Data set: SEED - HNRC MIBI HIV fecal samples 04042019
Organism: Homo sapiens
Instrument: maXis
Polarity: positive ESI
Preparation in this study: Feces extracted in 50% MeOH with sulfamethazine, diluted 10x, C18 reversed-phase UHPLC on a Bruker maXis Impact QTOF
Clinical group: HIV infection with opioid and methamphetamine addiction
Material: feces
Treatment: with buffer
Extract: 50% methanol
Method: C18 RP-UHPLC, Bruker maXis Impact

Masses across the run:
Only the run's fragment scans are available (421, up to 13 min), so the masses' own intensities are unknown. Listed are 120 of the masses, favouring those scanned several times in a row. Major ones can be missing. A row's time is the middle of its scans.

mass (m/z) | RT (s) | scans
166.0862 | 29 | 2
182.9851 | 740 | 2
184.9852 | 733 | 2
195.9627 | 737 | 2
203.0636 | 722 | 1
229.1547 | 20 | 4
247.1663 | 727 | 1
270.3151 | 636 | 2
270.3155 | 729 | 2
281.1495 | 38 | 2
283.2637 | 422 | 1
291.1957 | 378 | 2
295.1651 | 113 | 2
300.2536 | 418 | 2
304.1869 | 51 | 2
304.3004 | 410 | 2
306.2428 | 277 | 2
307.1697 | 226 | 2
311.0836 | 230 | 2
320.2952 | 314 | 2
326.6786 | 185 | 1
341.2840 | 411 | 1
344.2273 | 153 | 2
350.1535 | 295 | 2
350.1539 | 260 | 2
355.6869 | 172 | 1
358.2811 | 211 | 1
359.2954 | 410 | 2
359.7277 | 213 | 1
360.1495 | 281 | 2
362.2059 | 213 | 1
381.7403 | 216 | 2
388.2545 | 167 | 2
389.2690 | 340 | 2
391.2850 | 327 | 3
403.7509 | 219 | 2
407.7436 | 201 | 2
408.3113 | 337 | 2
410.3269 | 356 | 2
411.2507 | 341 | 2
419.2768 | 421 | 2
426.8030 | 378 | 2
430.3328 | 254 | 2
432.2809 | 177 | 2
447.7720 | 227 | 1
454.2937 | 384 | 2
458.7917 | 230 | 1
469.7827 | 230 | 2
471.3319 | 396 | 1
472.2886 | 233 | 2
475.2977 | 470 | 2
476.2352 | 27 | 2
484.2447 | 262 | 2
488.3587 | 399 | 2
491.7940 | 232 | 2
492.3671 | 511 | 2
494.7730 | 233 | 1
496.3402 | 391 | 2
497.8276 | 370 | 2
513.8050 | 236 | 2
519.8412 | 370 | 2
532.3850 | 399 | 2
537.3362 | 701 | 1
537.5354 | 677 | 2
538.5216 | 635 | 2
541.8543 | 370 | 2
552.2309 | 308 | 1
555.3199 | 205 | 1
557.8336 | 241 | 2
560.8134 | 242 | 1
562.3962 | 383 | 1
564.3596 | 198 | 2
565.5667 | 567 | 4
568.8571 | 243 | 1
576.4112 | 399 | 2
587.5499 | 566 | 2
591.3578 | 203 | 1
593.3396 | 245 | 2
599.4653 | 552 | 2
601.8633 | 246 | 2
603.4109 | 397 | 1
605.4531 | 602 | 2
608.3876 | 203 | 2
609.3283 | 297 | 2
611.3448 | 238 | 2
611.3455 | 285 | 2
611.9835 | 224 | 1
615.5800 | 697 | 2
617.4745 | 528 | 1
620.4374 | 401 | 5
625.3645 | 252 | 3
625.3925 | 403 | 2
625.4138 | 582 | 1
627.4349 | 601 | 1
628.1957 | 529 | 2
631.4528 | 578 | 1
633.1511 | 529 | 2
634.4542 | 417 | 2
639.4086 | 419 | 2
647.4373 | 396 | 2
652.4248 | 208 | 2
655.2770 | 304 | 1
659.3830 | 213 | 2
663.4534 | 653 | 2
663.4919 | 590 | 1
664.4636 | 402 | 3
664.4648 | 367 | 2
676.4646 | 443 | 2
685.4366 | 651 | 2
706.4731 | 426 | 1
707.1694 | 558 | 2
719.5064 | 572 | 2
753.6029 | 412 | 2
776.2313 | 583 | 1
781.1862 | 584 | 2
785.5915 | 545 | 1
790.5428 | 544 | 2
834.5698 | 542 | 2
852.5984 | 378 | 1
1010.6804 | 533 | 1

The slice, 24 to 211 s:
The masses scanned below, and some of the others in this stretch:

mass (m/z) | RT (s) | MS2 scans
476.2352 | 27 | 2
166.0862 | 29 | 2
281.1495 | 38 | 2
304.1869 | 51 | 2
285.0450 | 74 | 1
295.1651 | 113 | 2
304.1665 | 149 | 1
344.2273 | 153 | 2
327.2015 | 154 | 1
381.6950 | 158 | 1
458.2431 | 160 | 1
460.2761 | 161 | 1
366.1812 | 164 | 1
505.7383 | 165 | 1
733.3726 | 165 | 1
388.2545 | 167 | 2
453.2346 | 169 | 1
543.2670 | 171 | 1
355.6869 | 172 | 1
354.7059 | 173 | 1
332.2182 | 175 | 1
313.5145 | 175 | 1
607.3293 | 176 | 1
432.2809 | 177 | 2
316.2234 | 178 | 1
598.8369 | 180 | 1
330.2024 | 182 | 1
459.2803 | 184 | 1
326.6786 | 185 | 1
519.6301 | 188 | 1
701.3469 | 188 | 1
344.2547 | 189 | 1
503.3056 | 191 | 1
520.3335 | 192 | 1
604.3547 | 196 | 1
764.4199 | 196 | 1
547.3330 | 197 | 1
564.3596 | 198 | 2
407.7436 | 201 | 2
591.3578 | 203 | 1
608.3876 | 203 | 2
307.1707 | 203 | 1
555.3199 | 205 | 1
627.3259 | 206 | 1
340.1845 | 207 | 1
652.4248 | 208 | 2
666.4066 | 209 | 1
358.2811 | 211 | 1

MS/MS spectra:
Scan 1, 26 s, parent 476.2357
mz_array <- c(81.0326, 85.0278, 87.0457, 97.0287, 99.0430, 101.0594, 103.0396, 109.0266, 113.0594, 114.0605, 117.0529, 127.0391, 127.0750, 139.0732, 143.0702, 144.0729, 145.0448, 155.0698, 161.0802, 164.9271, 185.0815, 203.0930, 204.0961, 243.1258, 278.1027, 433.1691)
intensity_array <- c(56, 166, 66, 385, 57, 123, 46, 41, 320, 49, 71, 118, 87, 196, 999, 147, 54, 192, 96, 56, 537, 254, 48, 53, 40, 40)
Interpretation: The ion is C18H38NO13+. (p = 0.92).
Fragment ions:
  203.0930 C12H13NO2+•
  185.0815 C9H13O4+
  161.0802 C7H13O4+
  155.0698 C8H11O3+
  143.0702 C7H11O3+
  127.0750 C7H11O2+
  127.0391 C6H7O3+
  113.0594 C6H9O2+
  103.0396 C4H7O3+
  101.0594 C5H9O2+
  99.0430 C5H7O2+
  97.0287 C5H5O2+
  85.0278 C4H5O2+
  81.0326 C5H5O+

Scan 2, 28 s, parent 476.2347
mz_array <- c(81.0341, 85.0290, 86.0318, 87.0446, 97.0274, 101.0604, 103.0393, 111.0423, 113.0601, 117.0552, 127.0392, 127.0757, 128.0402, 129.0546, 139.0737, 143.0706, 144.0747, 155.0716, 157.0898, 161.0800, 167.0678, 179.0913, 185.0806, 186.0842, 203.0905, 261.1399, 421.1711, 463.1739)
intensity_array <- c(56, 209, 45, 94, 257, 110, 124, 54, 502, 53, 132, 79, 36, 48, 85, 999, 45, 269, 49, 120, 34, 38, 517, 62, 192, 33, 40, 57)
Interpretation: Likely formula C18H34O13 ([M+NH4]+, ion C18H38NO13+). (p = 0.87).
Fragment ions:
  203.0905 C9H15O5+
  185.0806 C9H13O4+
  161.0800 C7H13O4+
  143.0706 C7H11O3+
  129.0546 C6H9O3+
  127.0757 C7H11O2+
  127.0392 C6H7O3+
  117.0552 C5H9O3+
  113.0601 C6H9O2+
  103.0393 C4H7O3+
  101.0604 C5H9O2+
  97.0274 C5H5O2+
  87.0446 C4H7O2+
  85.0290 C4H5O2+
  81.0341 C5H5O+

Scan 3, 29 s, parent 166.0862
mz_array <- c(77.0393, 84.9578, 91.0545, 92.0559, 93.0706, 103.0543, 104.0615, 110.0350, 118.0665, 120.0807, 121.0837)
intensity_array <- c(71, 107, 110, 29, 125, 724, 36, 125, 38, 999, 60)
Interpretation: [M+H]+ of C9H11NO2: Phenylalanine, NC(Cc1ccccc1)C(=O)O. (p = 0.92).
Fragment ions:
  120.0807 C8H10N+ phenylalanine immonium
  103.0543 C8H7+
  93.0706 C7H9+ from *Cc1ccccc1
  91.0545 C7H7+ benzyl/tropylium
  77.0393 C6H5+ phenyl
Chance of each structure for C9H11NO2 [M+H]+:
  Phenylalanine, NC(Cc1ccccc1)C(=O)O: 92%
  other: 8%

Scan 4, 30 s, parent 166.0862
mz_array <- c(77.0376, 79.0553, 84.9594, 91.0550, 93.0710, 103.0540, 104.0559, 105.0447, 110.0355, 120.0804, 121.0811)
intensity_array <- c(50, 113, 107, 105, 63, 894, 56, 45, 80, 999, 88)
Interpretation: C9H11NO2, seen as [M+H]+. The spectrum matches Phenylalanine, NC(Cc1ccccc1)C(=O)O (MSI level 2).
Fragment ions:
  120.0804 C8H10N+ phenylalanine immonium
  103.0540 C8H7+
  91.0550 C7H7+ benzyl/tropylium

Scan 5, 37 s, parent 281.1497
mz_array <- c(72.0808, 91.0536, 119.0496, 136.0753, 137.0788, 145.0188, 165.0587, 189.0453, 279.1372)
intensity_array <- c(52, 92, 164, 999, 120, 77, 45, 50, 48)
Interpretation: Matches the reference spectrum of Tyrosyl-Valine. Formula C14H20N2O4, ion [M+H]+, structure C(C)(C)C(NC(=O)C(N)Cc1ccc(O)cc1)C(=O)O.
Fragment ions:
  136.0753 C8H10NO+ tyrosine immonium
  119.0496 C8H7O+
  91.0536 C7H7+ benzyl/tropylium
  72.0808 C4H10N+ valine immonium

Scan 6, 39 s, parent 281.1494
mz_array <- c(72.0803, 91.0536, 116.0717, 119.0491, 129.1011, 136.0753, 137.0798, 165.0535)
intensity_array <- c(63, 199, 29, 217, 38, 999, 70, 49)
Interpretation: Tyrosyl-Valine, C14H20N2O4, [M+H]+, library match (level 2). SMILES c1(O)ccc(CC(N)C(=O)NC(C(=O)O)C(C)C)cc1 No standard was run, so an isomer is possible.
Fragment ions:
  136.0753 C8H10NO+ tyrosine immonium
  119.0491 C8H7O+
  91.0536 C7H7+ benzyl/tropylium
  72.0803 C4H10N+ valine immonium

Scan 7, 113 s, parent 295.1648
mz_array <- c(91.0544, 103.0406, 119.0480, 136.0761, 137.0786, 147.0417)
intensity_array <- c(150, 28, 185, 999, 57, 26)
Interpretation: H-Tyr-Leu-OH, CC(C)CC(NC(=O)C(N)Cc1ccc(O)cc1)C(=O)O or a close isomer (C15H22N2O4, [M+H]+). (p = 0.95).
Fragment ions:
  136.0761 C8H10NO+
  91.0544 C7H7+
Chance of each structure for C15H22N2O4 [M+H]+:
  H-Tyr-Leu-OH, CC(C)CC(NC(=O)C(N)Cc1ccc(O)cc1)C(=O)O: 41%
  H-Tyr-Ile-OH, CCC(C)C(NC(=O)C(N)Cc1ccc(O)cc1)C(=O)O: 9%
  other: 50%

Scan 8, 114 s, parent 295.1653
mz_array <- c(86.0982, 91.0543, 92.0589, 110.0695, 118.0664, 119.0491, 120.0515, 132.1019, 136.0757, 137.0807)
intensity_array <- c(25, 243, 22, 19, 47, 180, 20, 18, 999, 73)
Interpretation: H-Tyr-Leu-OH, CC(C)CC(NC(=O)C(N)Cc1ccc(O)cc1)C(=O)O or a close isomer (C15H22N2O4, [M+H]+). (p = 0.95).
Fragment ions:
  136.0757 C8H10NO+
  119.0491 C8H7O+
  91.0543 C7H7+
Chance of each structure for C15H22N2O4 [M+H]+:
  H-Tyr-Leu-OH, CC(C)CC(NC(=O)C(N)Cc1ccc(O)cc1)C(=O)O: 41%
  H-Tyr-Ile-OH, CCC(C)C(NC(=O)C(N)Cc1ccc(O)cc1)C(=O)O: 9%
  other: 50%

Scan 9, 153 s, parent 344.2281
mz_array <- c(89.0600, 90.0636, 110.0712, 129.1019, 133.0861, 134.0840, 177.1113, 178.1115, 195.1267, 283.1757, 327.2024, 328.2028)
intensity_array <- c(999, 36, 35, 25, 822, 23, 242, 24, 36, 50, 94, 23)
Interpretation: [M+NH4]+ of C14H30O8: heptaethylene glycol, OCCOCCOCCOCCOCCOCCOCCO. (p = 0.96).
Fragment ions:
  283.1757 C12H27O7+ from *OCCOCCOCCOCCOCCOCCO
  177.1113 C8H17O4+ from *CCOCCOCCOCCO
  133.0861 C6H13O3+ from *CCOCCOCCO
  89.0600 C4H9O2+ from *CCOCCO
Chance of each structure for C14H30O8 [M+NH4]+:
  heptaethylene glycol, OCCOCCOCCOCCOCCOCCOCCO: 96%
  other: 4%

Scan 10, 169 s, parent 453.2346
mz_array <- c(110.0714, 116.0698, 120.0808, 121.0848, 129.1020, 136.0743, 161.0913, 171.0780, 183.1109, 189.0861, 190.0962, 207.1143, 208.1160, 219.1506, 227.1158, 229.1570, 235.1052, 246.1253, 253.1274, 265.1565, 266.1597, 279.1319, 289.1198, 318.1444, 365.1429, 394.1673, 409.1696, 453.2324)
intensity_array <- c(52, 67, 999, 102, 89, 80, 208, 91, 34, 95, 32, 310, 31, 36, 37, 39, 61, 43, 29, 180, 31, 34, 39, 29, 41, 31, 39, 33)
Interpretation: Likely formula C21H32N4O7 ([M+H]+, ion C21H33N4O7+). (p = 0.98).
Fragment ions:
  453.2324 C21H33N4O7+ precursor
  189.0861 C7H13N2O4+
  161.0913 C6H13N2O3+
  129.1020 C6H13N2O+
  120.0808 C8H10N+
  116.0698 C5H10NO2+
  110.0714 C5H8N3+
Chance of each structure for C21H32N4O7 [M+H]+:
  CC(C)C(NC(=O)C(Cc1ccccc1)NC(=O)C(CO)NC(=O)C(N)C(C)O)C(=O)O (in silico): 21%
  other: 79%

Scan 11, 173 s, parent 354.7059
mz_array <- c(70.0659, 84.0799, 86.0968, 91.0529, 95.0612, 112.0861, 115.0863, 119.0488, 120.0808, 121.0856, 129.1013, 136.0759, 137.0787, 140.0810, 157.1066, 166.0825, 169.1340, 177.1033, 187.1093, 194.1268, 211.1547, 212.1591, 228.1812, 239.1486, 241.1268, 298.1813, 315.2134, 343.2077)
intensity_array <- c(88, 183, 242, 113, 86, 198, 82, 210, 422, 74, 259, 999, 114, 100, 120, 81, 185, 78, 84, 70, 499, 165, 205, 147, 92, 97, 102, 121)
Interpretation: Low-mass fragments fit 136.0759 C8H10NO+, 120.0808 C8H10N+, 115.0863 C5H11N2O+, 86.0968 C5H12N+. Commonly read as 136.0759 (tyrosine immonium), 120.0808 (phenylalanine immonium), 86.0968 (leucine or isoleucine immonium), though other structures fit. No confident formula. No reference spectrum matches.

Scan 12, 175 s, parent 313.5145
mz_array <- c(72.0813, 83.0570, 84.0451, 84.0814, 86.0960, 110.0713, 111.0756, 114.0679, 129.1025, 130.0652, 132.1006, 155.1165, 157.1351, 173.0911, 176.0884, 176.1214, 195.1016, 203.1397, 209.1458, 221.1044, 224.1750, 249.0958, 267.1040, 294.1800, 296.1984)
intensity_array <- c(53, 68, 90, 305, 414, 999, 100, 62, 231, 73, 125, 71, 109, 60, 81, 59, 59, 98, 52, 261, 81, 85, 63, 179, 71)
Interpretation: Low-mass fragments fit 110.0713 C5H8N3+, 86.0960 C5H12N+, 72.0813 C4H10N+. Commonly read as 110.0713 (histidine immonium), 86.0960 (leucine or isoleucine immonium), though other structures fit. No confident formula. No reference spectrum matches.

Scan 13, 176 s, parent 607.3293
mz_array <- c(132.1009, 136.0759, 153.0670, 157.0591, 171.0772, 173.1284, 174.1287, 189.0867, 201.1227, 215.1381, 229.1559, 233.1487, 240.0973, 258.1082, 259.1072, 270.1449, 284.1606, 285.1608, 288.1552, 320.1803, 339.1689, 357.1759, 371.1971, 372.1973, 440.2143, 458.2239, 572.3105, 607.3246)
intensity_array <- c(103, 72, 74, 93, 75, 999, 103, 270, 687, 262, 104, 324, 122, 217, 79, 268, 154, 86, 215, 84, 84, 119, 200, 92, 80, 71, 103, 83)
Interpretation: Likely formula C25H46N6O11 ([M+H]+, ion C25H47N6O11+). (p = 0.97). Class: Carboxylic acids and derivatives.
Fragment ions:
  607.3246 C25H47N6O11+ precursor
  458.2239 C19H32N5O8+
  372.1973 C13H30N3O9+
  288.1552 C12H22N3O5+
  284.1606 C13H22N3O4+
  270.1449 C12H20N3O4+
  259.1072 C14H15N2O3+
  258.1082 C10H16N3O5+
  240.0973 C10H14N3O4+
  233.1487 C10H21N2O4+
  215.1381 C10H19N2O3+
  201.1227 C9H17N2O3+
  189.0867 C7H13N2O4+
  173.1284 C8H17N2O2+
  171.0772 C7H11N2O3+
  136.0759 C8H10NO+
  132.1009 C6H14NO2+

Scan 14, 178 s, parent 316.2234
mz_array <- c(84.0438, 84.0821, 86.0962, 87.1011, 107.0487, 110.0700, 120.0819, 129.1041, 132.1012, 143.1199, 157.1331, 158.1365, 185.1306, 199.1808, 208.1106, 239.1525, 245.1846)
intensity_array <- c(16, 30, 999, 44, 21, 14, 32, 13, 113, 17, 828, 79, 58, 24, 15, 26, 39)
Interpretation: Likely formula C15H29N3O4 ([M+H]+, ion C15H30N3O4+). (p = 0.99).
Fragment ions:
  157.1331 C8H17N2O+
  132.1012 C6H14NO2+
  86.0962 C5H12N+
Chance of each structure for C15H29N3O4 [M+H]+:
  Ala-Ile-Ile, CCC(C)C(NC(=O)C(NC(=O)C(C)N)C(C)CC)C(=O)O: 8%
  Ala-Ile-Leu, CCC(C)C(NC(=O)C(C)N)C(=O)NC(CC(C)C)C(=O)O: 6%
  Ala-Leu-Ile, CCC(C)C(NC(=O)C(CC(C)C)NC(=O)C(C)N)C(=O)O: 5%
  Ala-Leu-Leu, CC(C)CC(NC(=O)C(CC(C)C)NC(=O)C(C)N)C(=O)O: 3%
  other: 78%

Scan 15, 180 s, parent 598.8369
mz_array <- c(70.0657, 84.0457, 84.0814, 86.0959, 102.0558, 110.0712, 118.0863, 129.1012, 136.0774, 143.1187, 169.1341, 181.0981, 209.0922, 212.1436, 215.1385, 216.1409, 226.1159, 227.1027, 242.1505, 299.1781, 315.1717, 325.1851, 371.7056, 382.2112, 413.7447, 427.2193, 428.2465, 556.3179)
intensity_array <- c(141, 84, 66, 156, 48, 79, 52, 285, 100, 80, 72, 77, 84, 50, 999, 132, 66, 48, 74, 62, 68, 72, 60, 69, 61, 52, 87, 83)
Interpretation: Low-mass fragments fit 118.0863 C5H12NO2+, 110.0712 C5H8N3+, 86.0959 C5H12N+. Commonly read as 86.0959 (leucine or isoleucine immonium), though other structures fit. No confident formula. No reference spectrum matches.

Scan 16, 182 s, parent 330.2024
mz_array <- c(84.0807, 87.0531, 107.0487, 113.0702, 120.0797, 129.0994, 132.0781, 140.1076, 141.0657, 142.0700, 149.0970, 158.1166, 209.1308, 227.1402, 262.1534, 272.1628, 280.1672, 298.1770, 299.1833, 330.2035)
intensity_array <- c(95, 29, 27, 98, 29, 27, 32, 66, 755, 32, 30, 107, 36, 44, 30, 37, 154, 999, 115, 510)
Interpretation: Likely formula C15H27N3O5 ([M+H]+, ion C15H28N3O5+).

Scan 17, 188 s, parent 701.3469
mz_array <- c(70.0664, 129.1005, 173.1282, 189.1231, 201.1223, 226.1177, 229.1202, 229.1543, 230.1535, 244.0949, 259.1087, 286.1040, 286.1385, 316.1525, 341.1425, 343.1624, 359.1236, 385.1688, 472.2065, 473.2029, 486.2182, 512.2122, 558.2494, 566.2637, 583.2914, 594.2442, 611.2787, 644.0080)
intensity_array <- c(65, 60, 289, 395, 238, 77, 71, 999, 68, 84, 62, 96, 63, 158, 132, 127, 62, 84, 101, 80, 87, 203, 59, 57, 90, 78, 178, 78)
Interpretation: Low-mass fragments fit 173.1282 C8H17N2O2+. Ranked ion formulas (unconfirmed): C36H43F2N10O3+, score 0.20. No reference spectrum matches.

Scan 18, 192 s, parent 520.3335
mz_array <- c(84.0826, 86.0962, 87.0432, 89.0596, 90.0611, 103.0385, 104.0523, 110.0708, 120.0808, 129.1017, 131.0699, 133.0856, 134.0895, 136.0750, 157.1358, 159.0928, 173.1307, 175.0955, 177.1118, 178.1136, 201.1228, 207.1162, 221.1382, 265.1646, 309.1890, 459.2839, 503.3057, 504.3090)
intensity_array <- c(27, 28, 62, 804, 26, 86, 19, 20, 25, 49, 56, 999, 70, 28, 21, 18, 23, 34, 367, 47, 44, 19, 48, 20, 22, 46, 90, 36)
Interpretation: [M+NH4]+ of C22H46O12. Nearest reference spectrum undecaethylene glycol, OCCOCCOCCOCCOCCOCCOCCOCCOCCOCCOCCO; the fit is partial, so an isomer is as likely.
Fragment ions:
  503.3057 C22H47O12+
  221.1382 C10H21O5+
  177.1118 C8H17O4+
  175.0955 C8H15O4+
  133.0856 C6H13O3+
  131.0699 C6H11O3+
  89.0596 C4H9O2+
  87.0432 C4H7O2+

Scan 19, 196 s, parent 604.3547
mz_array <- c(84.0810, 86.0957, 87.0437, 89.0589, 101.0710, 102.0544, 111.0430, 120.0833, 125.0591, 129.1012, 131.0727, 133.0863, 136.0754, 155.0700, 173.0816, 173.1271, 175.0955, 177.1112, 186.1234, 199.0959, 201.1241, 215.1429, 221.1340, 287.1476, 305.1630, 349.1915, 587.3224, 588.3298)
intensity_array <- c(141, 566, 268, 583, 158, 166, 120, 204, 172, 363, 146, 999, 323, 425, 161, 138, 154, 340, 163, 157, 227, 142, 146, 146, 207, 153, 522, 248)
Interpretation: The ion is C26H54NO14+. (p = 0.98).
Fragment ions:
  305.1630 C17H23NO4+•
  215.1429 C15H19O+
  199.0959 C10H15O4+
  177.1112 C8H17O4+
  175.0955 C8H15O4+
  173.0816 C8H13O4+
  155.0700 C8H11O3+
  133.0863 C6H13O3+
  125.0591 C7H9O2+
  111.0430 C6H7O2+
  89.0589 C4H9O2+
  87.0437 C4H7O2+

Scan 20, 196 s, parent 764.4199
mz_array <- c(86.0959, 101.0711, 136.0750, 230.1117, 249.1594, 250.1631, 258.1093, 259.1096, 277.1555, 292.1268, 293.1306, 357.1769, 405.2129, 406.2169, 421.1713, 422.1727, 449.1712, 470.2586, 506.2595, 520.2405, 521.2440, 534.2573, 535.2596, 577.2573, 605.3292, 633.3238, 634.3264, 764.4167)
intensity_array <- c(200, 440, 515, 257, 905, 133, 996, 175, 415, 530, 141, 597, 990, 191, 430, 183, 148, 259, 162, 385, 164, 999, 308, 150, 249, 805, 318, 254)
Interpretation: Likely formula C36H57N7O11 ([M+H]+, ion C36H58N7O11+). (p = 0.96).
Fragment ions:
  764.4167 C36H58N7O11+ precursor
  633.3238 C30H45N6O9+
  605.3292 C29H45N6O8+
  520.2405 C24H34N5O8+
  470.2586 C20H40NO11+
  357.1769 C15H25N4O6+
  277.1555 C15H21N2O3+
  259.1096 C17H13N3+•
  258.1093 C11H12N7O+
  249.1594 C14H21N2O2+
  230.1117 C7H14N6O3+•
  136.0750 C8H10NO+
  101.0711 C4H9N2O+
  86.0959 C5H12N+

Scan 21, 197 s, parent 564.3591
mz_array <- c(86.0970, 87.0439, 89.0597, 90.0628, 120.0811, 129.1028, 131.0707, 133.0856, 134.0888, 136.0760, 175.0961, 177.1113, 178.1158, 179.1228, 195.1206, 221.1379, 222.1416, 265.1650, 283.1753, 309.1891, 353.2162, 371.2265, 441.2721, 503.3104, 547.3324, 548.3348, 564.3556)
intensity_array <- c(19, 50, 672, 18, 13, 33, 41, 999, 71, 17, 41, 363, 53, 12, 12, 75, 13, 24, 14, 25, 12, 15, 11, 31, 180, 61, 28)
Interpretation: dodecaethylene glycol, C24H50O13, [M+NH4]+, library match (level 2). SMILES C(COCCOCCOCCOCCOCCO)OCCOCCOCCOCCOCCOCCO.
Fragment ions:
  564.3556 C24H54NO13+ precursor
  547.3324 C24H51O13+
  265.1650 C12H25O6+ from *CCOCCOCCOCCOCCOCCO
  221.1379 C10H21O5+ from *CCOCCOCCOCCOCCO
  177.1113 C8H17O4+ from *CCOCCOCCOCCO
  175.0961 C8H15O4+
  133.0856 C6H13O3+ from *CCOCCOCCO
  131.0707 C6H11O3+
  89.0597 C4H9O2+ from *CCOCCO
  87.0439 C4H7O2+

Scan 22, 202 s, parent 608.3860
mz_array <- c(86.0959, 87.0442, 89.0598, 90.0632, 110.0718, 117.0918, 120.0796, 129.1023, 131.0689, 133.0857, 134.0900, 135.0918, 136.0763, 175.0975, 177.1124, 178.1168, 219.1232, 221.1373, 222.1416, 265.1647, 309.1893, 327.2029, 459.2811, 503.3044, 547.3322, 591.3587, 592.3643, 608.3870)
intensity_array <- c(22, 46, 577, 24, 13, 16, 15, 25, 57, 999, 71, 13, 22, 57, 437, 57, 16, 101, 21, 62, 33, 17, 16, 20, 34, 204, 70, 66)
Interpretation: Level 3: C26H54O14 | [M+NH4]+ | HO-PEG13-OH or isomer | C(COCCOCCOCCOCCOCCOCCO)OCCOCCOCCOCCOCCOCCO.
Fragment ions:
  608.3870 C26H58NO14+ precursor
  265.1647 C12H25O6+
  221.1373 C10H21O5+
  219.1232 C10H19O5+
  177.1124 C8H17O4+
  133.0857 C6H13O3+
  117.0918 C6H13O2+
  89.0598 C4H9O2+
  87.0442 C4H7O2+

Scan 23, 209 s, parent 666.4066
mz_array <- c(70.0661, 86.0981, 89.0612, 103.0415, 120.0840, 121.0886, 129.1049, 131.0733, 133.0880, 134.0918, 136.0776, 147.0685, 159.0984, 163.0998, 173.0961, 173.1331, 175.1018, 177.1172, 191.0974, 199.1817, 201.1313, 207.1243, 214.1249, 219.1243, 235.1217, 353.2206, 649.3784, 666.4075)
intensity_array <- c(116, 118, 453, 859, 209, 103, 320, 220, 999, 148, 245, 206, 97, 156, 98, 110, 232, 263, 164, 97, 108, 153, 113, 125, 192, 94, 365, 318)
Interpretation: Neutral losses: NH3 to 649.3784. No confident formula. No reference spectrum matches.

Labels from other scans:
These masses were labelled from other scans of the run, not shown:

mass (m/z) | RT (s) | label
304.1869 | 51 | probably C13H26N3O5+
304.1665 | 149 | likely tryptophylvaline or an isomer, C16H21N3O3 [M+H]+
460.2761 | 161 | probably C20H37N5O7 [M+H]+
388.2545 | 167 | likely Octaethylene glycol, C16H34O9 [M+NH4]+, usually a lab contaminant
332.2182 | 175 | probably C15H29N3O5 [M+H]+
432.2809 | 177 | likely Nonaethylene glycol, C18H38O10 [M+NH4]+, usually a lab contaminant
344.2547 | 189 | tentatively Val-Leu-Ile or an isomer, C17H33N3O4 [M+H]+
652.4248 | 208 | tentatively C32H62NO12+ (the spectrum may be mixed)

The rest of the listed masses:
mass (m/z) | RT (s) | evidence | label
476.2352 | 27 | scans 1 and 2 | probably C18H34O13 [M+NH4]+
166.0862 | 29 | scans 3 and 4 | Phenylalanine, C9H11NO2 [M+H]+
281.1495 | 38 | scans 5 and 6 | putatively Tyrosyl-Valine, C14H20N2O4 [M+H]+
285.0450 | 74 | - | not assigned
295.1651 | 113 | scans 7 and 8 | H-Tyr-Leu-OH or an isomer, C15H22N2O4 [M+H]+
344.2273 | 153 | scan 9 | heptaethylene glycol, C14H30O8 [M+NH4]+, usually a lab contaminant
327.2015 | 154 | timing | probably [M+H]+ of the molecule that gives 344.2273 (heptaethylene glycol), usually a lab contaminant
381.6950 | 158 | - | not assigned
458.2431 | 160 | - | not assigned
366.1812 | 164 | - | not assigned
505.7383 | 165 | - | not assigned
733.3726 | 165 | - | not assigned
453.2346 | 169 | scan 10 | probably C21H32N4O7 [M+H]+
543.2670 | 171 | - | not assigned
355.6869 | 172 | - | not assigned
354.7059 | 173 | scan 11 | not assigned
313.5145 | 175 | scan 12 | not assigned
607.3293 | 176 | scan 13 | probably C25H46N6O11 [M+H]+
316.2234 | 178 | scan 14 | probably C15H29N3O4 [M+H]+
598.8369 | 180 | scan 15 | not assigned
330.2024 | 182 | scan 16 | probably C15H27N3O5 [M+H]+
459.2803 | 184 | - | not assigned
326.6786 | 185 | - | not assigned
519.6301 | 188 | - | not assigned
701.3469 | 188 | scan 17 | not assigned
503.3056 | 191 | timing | probably [M+H]+ of the molecule that gives 520.3335 (tentatively undecaethylene glycol or an isomer), usually a lab contaminant
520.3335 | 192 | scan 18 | tentatively undecaethylene glycol or an isomer, C22H46O12 [M+NH4]+, usually a lab contaminant
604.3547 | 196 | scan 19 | C26H54NO14+
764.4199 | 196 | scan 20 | probably C36H57N7O11 [M+H]+
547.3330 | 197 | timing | probably [M+H]+ of the molecule that gives 564.3596 (putatively dodecaethylene glycol), usually a lab contaminant
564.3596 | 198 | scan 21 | putatively dodecaethylene glycol, C24H50O13 [M+NH4]+, usually a lab contaminant
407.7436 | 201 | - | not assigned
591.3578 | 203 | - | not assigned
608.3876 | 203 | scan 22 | tentatively HO-PEG13-OH or an isomer, C26H54O14 [M+NH4]+, usually a lab contaminant
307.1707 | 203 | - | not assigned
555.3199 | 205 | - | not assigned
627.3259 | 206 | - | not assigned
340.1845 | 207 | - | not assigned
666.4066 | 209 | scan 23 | not assigned
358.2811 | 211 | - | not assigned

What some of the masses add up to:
- At 153 s, 2 masses probably come from one molecule, heptaethylene glycol (C14H30O8), usually a lab contaminant: 344.2273 [M+NH4]+ and 327.2015 [M+H]+.
- At 192 s, 2 masses probably come from one molecule, tentatively undecaethylene glycol or an isomer (C22H46O12), usually a lab contaminant: 520.3335 [M+NH4]+ and 503.3056 [M+H]+.
- At 198 s, 2 masses probably come from one molecule, putatively dodecaethylene glycol (C24H50O13), usually a lab contaminant: 564.3596 [M+NH4]+ and 547.3330 [M+H]+.